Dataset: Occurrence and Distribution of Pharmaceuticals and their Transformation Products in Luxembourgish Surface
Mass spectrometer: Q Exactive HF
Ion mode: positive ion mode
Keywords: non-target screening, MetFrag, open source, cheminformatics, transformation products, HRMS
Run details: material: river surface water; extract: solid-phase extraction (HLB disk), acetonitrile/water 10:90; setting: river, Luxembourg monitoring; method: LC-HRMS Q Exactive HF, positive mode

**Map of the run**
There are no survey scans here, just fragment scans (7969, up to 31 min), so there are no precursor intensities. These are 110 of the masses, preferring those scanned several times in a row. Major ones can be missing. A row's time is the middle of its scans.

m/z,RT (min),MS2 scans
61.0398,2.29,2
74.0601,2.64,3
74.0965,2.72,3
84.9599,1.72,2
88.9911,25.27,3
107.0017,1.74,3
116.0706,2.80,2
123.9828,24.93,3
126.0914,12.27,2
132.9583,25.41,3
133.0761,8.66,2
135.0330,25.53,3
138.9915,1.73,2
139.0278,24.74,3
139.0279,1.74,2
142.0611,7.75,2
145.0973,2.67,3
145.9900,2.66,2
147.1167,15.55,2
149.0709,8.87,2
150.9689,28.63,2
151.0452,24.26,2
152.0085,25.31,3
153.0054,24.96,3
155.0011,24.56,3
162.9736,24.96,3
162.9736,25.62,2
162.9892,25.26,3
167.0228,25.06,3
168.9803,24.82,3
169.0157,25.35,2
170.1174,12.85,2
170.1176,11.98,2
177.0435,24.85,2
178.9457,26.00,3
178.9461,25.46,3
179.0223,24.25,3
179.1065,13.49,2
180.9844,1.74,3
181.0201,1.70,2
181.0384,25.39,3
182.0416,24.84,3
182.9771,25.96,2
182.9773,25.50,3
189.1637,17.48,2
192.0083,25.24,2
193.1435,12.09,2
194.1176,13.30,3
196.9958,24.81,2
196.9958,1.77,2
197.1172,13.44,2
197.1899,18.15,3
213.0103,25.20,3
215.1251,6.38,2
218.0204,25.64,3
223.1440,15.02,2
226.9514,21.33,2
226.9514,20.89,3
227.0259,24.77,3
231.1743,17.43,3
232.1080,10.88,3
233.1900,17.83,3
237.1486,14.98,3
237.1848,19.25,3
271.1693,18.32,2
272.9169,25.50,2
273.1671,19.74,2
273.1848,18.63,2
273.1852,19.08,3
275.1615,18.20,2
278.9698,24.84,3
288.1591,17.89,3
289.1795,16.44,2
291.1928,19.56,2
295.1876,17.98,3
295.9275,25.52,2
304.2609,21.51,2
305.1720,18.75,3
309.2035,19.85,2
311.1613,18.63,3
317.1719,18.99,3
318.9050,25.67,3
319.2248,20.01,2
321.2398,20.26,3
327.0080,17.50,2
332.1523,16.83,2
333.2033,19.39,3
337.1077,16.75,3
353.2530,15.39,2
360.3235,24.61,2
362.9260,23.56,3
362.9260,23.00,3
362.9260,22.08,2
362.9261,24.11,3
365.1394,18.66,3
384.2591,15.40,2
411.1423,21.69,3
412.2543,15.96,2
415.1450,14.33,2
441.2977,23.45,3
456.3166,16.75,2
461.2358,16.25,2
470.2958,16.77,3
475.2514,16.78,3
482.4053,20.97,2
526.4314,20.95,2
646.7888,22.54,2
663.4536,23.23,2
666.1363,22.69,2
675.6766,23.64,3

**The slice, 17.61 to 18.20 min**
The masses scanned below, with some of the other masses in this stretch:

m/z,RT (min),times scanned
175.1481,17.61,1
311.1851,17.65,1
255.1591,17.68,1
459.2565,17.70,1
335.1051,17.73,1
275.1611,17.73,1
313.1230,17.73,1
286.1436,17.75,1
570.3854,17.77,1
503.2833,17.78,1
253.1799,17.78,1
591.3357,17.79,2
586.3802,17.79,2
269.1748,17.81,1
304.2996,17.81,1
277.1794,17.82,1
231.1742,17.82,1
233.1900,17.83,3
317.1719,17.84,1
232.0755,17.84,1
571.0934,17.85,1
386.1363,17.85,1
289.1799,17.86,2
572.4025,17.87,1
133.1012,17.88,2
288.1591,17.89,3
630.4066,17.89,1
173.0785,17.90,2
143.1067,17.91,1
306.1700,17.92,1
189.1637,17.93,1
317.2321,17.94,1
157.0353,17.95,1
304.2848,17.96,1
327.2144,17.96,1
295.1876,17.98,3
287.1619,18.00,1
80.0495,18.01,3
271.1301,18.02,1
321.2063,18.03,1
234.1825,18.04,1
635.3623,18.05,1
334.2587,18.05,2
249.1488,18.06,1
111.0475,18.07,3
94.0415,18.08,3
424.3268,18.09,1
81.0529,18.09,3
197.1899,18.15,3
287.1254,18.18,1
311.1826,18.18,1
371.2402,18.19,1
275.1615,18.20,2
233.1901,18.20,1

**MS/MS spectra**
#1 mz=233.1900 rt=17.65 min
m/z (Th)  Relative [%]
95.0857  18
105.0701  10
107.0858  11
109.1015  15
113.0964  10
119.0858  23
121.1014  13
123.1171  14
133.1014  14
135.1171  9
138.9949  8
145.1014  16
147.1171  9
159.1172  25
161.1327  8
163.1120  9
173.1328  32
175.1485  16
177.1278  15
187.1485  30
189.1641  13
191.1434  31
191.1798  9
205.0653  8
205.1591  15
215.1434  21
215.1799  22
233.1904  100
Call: The ion is C16H25O+. (p = 1.00).
Assigned peaks:
  m/z 95.0857 C7H11+
  m/z 105.0701 C8H9+
  m/z 107.0858 C8H11+
  m/z 109.1015 C8H13+
  m/z 113.0964 C7H13O+
  m/z 119.0858 C9H11+
  m/z 121.1014 C9H13+
  m/z 123.1171 C9H15+
  m/z 133.1014 C10H13+
  m/z 135.1171 C10H15+
  m/z 145.1014 C11H13+
  m/z 147.1171 C11H15+
  m/z 159.1172 C12H15+
  m/z 161.1327 C12H17+
  m/z 163.1120 C11H15O+
  m/z 173.1328 C13H17+
  m/z 175.1485 C13H19+
  m/z 177.1278 C12H17O+
  m/z 187.1485 C14H19+
  m/z 189.1641 C14H21+
  m/z 191.1434 C13H19O+
  m/z 191.1798 C14H23+
  m/z 205.1591 C14H21O+
  m/z 215.1799 C16H23+
  m/z 233.1904 C16H25O+ (precursor)

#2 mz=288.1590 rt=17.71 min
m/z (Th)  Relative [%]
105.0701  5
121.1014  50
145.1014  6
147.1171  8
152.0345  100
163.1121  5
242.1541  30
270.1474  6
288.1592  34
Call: C17H22NO3+; most likely C17H21NO3 as [M+H]+. No structure assigned. (p = 0.85).
Assigned peaks:
  m/z 105.0701 C8H9+
  m/z 121.1014 C9H13+
  m/z 145.1014 C11H13+
  m/z 147.1171 C11H15+
  m/z 152.0345 C7H6NO3+
  m/z 163.1121 C11H15O+
  m/z 242.1541 C16H20NO+
  m/z 288.1592 C17H22NO3+ (precursor)
Ranked candidates for C17H21NO3 [M+H]+:
  Solanapyrone G, CC1C=CC2CCCCC2C1c1cc(N)c(C=O)c(=O)o1, p=0.35
  other, p=0.65

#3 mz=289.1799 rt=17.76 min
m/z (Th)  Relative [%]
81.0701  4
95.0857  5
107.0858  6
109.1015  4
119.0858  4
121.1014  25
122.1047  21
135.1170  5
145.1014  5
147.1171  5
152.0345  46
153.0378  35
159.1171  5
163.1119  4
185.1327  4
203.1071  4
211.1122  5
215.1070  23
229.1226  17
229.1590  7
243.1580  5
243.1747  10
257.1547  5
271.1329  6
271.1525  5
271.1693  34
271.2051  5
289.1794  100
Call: The ion is C18H25O3+. (p = 0.94).
Assigned peaks:
  m/z 81.0701 C6H9+
  m/z 95.0857 C7H11+
  m/z 107.0858 C8H11+
  m/z 109.1015 C8H13+
  m/z 119.0858 C9H11+
  m/z 121.1014 C9H13+
  m/z 135.1170 C10H15+
  m/z 145.1014 C11H13+
  m/z 147.1171 C11H15+
  m/z 159.1171 C12H15+
  m/z 163.1119 C11H15O+
  m/z 185.1327 C14H17+
  m/z 203.1071 C13H15O2+
  m/z 211.1122 C15H15O+
  m/z 215.1070 C14H15O2+
  m/z 229.1226 C15H17O2+
  m/z 229.1590 C16H21O+
  m/z 243.1747 C17H23O+
  m/z 257.1547 C17H21O2+
  m/z 271.1693 C18H23O2+
  m/z 289.1794 C18H25O3+ (precursor)

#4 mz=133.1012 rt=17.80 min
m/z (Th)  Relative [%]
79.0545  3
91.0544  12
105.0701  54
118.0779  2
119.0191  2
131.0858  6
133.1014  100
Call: The ion is C10H13+. (p = 1.00).
Assigned peaks:
  m/z 79.0545 C6H7+
  m/z 91.0544 C7H7+
  m/z 105.0701 C8H9+
  m/z 133.1014 C10H13+ (precursor)

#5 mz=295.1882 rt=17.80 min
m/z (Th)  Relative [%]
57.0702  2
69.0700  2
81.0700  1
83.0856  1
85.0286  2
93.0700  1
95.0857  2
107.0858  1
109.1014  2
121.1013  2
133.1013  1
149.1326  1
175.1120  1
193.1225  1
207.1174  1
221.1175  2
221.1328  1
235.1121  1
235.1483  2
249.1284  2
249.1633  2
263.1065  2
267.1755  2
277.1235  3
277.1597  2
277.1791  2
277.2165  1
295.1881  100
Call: Ion formula probably C15H28NaO4+. Another ion of the same compound would help confirm this.

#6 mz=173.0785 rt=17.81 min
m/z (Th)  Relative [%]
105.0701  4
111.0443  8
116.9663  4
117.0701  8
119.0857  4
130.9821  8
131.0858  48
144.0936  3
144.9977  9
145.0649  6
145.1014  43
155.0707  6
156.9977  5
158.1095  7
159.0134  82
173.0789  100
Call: Ion formula probably C6H14NaO4+. Another ion of the same compound would help confirm this.

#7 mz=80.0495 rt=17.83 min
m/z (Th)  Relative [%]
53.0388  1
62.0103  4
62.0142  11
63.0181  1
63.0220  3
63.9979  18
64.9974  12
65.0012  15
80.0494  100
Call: Ion formula probably C5H6N+.

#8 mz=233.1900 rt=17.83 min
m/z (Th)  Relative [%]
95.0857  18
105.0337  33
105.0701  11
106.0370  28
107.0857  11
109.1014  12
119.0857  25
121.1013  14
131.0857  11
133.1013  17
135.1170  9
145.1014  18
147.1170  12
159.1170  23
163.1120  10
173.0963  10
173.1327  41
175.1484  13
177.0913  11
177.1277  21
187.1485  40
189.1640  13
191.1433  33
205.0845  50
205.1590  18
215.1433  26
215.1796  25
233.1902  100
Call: The ion is C16H25O+. (p = 1.00).
Assigned peaks:
  m/z 95.0857 C7H11+
  m/z 105.0337 C7H5O+
  m/z 105.0701 C8H9+
  m/z 107.0857 C8H11+
  m/z 109.1014 C8H13+
  m/z 119.0857 C9H11+
  m/z 121.1013 C9H13+
  m/z 131.0857 C10H11+
  m/z 133.1013 C10H13+
  m/z 135.1170 C10H15+
  m/z 145.1014 C11H13+
  m/z 147.1170 C11H15+
  m/z 159.1170 C12H15+
  m/z 163.1120 C11H15O+
  m/z 173.1327 C13H17+
  m/z 175.1484 C13H19+
  m/z 177.1277 C12H17O+
  m/z 187.1485 C14H19+
  m/z 189.1640 C14H21+
  m/z 191.1433 C13H19O+
  m/z 205.1590 C14H21O+
  m/z 215.1796 C16H23+
  m/z 233.1902 C16H25O+ (precursor)

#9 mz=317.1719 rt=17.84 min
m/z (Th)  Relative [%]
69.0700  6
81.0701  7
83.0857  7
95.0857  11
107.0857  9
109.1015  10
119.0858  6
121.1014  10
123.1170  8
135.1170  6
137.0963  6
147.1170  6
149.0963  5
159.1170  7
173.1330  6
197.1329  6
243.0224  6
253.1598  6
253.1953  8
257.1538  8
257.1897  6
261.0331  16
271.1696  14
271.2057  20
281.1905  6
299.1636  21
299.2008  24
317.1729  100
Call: Ion formula probably C17H26NaO4+. (p = 0.59).
Assigned peaks:
  m/z 69.0700 C5H9+
  m/z 81.0701 C6H9+
  m/z 83.0857 C6H11+
  m/z 95.0857 C7H11+
  m/z 107.0857 C8H11+
  m/z 109.1015 C8H13+
  m/z 119.0858 C9H11+
  m/z 121.1014 C9H13+
  m/z 123.1170 C9H15+
  m/z 135.1170 C10H15+
  m/z 137.0963 C9H13O+
  m/z 147.1170 C11H15+
  m/z 149.0963 C10H13O+
  m/z 159.1170 C12H15+
  m/z 173.1330 C13H17+
  m/z 197.1329 C15H17+
  m/z 257.1538 C17H21O2+
  m/z 317.1729 C17H26NaO4+ (precursor)

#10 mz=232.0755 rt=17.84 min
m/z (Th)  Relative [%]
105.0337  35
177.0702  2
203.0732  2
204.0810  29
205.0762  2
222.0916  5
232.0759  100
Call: [M+H-H2O]+ of C16H11NO2, probably 2-Cyano-3,3-diphenylacrylic acid, N#CC(C(=O)O)=C(c1ccccc1)c1ccccc1. (p = 0.80). Class: Benzene and substituted derivatives.
Assigned peaks:
  m/z 105.0337 C7H5O+
  m/z 177.0702 C14H9+
  m/z 204.0810 C15H10N+
  m/z 232.0759 C16H10NO+ (precursor)
Ranked candidates for C16H11NO2 [M+H-H2O]+:
  2-Cyano-3,3-diphenylacrylic acid, N#CC(C(=O)O)=C(c1ccccc1)c1ccccc1, p=0.80
  other, p=0.20

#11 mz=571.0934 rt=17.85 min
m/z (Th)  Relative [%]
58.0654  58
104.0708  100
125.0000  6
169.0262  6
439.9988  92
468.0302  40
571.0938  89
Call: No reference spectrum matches. No confident formula. By mass alone: 104.0708 C4H10NO2+, 58.0654 C3H8N+.

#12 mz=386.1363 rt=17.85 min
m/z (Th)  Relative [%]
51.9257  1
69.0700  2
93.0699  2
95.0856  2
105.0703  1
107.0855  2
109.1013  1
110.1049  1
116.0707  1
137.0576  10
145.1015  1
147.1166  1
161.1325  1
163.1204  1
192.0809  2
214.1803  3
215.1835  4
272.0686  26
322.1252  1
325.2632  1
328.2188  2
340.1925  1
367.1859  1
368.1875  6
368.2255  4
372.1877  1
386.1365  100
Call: C22H21NNaO4+; most likely C22H21NO4 as [M+Na]+. No structure assigned. Another ion of the same compound would help confirm this. (p = 0.81).
Assigned peaks:
  m/z 69.0700 C5H9+
  m/z 93.0699 C7H9+
  m/z 95.0856 C7H11+
  m/z 105.0703 C8H9+
  m/z 107.0855 C8H11+
  m/z 109.1013 C8H13+
  m/z 116.0707 C5H10NO2+
  m/z 137.0576 C6H10NaO2+
  m/z 145.1015 C11H13+
  m/z 147.1166 C11H15+
  m/z 161.1325 C12H17+
  m/z 192.0809 C14H10N+
  m/z 272.0686 C16H11NNaO2+
  m/z 386.1365 C22H21NNaO4+ (precursor)

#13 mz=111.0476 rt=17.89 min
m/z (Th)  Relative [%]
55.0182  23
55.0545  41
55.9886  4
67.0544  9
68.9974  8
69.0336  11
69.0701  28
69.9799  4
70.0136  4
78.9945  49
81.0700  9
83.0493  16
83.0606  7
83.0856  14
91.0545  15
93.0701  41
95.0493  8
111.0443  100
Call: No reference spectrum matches. No confident formula.

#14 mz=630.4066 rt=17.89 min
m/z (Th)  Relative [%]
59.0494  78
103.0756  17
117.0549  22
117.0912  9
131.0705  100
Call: C29H60NO13+; most likely C29H56O13 as [M+NH4]+. No structure assigned. (p = 0.86).
Assigned peaks:
  m/z 59.0494 C3H7O+
  m/z 103.0756 C5H11O2+
  m/z 117.0549 C5H9O3+
  m/z 117.0912 C6H13O2+
  m/z 131.0705 C6H11O3+

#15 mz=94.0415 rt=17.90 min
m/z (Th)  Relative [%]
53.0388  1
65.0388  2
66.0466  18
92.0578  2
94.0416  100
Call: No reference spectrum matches. No confident formula. Losses from the precursor: CO to 66.0466. By mass alone: 65.0388 C5H5+.

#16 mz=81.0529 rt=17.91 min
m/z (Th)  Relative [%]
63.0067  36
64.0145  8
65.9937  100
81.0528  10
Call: Ion formula probably C5H6N+. The selected precursor is its M+1 isotope peak.

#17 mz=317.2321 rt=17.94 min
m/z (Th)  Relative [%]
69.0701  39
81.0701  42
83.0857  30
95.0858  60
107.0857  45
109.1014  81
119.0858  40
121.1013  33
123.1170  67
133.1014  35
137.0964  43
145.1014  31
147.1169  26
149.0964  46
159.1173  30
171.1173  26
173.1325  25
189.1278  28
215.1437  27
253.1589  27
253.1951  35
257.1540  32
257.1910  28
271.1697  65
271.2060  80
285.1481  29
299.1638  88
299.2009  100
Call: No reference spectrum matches. No confident formula. By mass alone: 171.1173 C13H15+, 159.1173 C12H15+, 123.1170 C9H15+, 119.0858 C9H11+, 109.1014 C8H13+, 107.0857 C8H11+, 95.0858 C7H11+, 83.0857 C6H11+, 81.0701 C6H9+, 69.0701 C5H9+.

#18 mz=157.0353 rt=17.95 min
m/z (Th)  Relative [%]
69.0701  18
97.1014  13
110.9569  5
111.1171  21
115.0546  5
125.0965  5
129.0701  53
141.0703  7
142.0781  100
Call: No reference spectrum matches. No confident formula.

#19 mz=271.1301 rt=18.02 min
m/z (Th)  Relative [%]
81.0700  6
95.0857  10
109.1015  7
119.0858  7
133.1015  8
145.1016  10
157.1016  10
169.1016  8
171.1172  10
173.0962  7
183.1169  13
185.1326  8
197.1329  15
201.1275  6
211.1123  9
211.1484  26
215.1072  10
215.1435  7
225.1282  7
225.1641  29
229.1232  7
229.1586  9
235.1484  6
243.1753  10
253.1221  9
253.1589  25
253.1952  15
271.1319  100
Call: C15H20NaO3+; most likely C15H20O3 as [M+Na]+. No structure assigned. Another ion of the same compound would help confirm this. (p = 0.86).
Assigned peaks:
  m/z 81.0700 C6H9+
  m/z 95.0857 C7H11+
  m/z 109.1015 C8H13+
  m/z 119.0858 C9H11+
  m/z 133.1015 C10H13+
  m/z 145.1016 C11H13+
  m/z 157.1016 C12H13+
  m/z 169.1016 C13H13+
  m/z 171.1172 C13H15+
  m/z 173.0962 C12H13O+
  m/z 183.1169 C14H15+
  m/z 185.1326 C14H17+
  m/z 197.1329 C15H17+
  m/z 201.1275 C14H17O+
  m/z 211.1123 C15H15O+
  m/z 215.1072 C14H15O2+
  m/z 229.1232 C15H17O2+
  m/z 271.1319 C15H20NaO3+ (precursor)

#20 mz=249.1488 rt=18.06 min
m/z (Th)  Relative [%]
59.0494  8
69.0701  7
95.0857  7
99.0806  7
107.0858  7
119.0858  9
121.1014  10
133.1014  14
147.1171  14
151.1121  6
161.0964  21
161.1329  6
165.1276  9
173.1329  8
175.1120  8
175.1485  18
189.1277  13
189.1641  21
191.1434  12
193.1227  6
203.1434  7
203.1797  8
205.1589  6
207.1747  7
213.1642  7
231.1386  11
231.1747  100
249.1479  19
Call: C15H21O3+; most likely C15H20O3 as [M+H]+. No structure assigned. (p = 0.92).
Assigned peaks:
  m/z 59.0494 C3H7O+
  m/z 69.0701 C5H9+
  m/z 95.0857 C7H11+
  m/z 99.0806 C6H11O+
  m/z 107.0858 C8H11+
  m/z 119.0858 C9H11+
  m/z 121.1014 C9H13+
  m/z 133.1014 C10H13+
  m/z 147.1171 C11H15+
  m/z 151.1121 C10H15O+
  m/z 161.0964 C11H13O+
  m/z 161.1329 C12H17+
  m/z 165.1276 C11H17O+
  m/z 173.1329 C13H17+
  m/z 175.1120 C12H15O+
  m/z 175.1485 C13H19+
  m/z 189.1277 C13H17O+
  m/z 191.1434 C13H19O+
  m/z 193.1227 C12H17O2+
  m/z 203.1434 C14H19O+
  m/z 205.1589 C14H21O+
  m/z 231.1386 C15H19O2+
  m/z 249.1479 C15H21O3+ (precursor)

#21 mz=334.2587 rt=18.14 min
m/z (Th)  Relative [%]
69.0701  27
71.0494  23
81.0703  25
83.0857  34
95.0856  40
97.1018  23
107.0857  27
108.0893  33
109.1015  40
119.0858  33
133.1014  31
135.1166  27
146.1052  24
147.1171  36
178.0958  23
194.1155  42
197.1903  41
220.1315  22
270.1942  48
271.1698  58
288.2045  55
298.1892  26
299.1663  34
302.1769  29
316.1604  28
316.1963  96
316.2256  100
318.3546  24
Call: Ion formula probably C17H36NO5+. (p = 0.59).
Assigned peaks:
  m/z 69.0701 C5H9+
  m/z 71.0494 C4H7O+
  m/z 81.0703 C6H9+
  m/z 83.0857 C6H11+
  m/z 95.0856 C7H11+
  m/z 97.1018 C7H13+
  m/z 107.0857 C8H11+
  m/z 109.1015 C8H13+
  m/z 119.0858 C9H11+
  m/z 133.1014 C10H13+
  m/z 135.1166 C10H15+
  m/z 147.1171 C11H15+
  m/z 197.1903 C13H25O+

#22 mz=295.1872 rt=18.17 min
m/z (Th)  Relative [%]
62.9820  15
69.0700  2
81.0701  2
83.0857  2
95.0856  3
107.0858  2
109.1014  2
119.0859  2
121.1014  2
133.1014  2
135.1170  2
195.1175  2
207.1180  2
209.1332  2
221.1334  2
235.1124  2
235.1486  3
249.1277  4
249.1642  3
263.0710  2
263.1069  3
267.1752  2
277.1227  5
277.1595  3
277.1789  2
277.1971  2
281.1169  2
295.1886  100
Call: Ion formula probably C15H28NaO4+. Another ion of the same compound would help confirm this.

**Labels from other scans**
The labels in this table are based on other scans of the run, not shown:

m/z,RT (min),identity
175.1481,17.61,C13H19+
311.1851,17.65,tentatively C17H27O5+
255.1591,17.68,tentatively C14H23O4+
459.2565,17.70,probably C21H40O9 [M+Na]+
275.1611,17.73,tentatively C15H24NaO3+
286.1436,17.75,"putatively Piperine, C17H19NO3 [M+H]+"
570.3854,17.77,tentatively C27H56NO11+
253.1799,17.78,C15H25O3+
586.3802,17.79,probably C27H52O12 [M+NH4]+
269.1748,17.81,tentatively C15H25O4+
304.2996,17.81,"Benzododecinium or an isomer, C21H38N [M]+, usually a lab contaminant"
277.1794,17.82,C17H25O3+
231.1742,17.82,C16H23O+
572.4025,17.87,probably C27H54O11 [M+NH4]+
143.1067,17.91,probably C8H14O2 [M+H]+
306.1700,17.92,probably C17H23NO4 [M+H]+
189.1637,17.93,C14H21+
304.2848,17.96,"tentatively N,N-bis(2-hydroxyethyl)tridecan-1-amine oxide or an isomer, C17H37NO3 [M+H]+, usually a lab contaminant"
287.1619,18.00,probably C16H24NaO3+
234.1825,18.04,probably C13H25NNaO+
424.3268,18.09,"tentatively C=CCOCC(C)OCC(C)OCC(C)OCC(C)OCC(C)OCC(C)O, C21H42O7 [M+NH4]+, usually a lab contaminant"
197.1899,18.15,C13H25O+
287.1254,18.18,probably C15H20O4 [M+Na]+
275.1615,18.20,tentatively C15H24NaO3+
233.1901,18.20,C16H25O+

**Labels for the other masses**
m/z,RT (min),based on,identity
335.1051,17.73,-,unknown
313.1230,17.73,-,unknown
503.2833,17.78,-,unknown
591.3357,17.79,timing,probably [M+Na]+ of the molecule that gives 586.3802 (C27H52O12)
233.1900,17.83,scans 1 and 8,C16H25O+
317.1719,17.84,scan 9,tentatively C17H26NaO4+
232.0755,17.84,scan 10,"likely 2-Cyano-3,3-diphenylacrylic acid, C16H11NO2 [M+H-H2O]+"
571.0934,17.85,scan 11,unknown
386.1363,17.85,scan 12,probably C22H21NO4 [M+Na]+
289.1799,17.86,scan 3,C18H25O3+
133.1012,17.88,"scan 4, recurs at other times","C10H13+ (perhaps background, or a peak's tail)"
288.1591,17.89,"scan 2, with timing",probably [M+H-H2O]+ of the molecule that gives 306.1700 (C17H23NO4)
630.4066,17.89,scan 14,probably C29H56O13 [M+NH4]+
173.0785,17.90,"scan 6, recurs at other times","tentatively C6H14NaO4+ (perhaps background, or a peak's tail)"
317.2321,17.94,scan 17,unknown
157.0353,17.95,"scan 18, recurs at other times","unknown (perhaps background, or a peak's tail)"
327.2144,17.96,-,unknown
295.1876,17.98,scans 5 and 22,tentatively C15H28NaO4+
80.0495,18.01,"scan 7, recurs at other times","tentatively C5H6N+ (perhaps background, or a peak's tail)"
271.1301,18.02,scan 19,probably C15H20O3 [M+Na]+
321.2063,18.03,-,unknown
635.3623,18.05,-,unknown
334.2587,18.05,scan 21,tentatively C17H36NO5+
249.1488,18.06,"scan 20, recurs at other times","probably C15H20O3 [M+H]+ (perhaps background, or a peak's tail)"
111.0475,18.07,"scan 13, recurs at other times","unknown (perhaps background, or a peak's tail)"
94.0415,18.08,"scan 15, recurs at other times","unknown (perhaps background, or a peak's tail)"
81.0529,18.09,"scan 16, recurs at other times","perhaps an isotope peak of C5H6N+ (perhaps background, or a peak's tail)"
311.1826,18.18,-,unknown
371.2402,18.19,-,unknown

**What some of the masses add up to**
- At 17.79 min, 2 masses probably come from one molecule, C27H52O12: 586.3802 [M+NH4]+ and 591.3357 [M+Na]+.
- At 17.92 min, 2 masses probably come from one molecule, C17H23NO4: 306.1700 [M+H]+ and 288.1591 [M+H-H2O]+.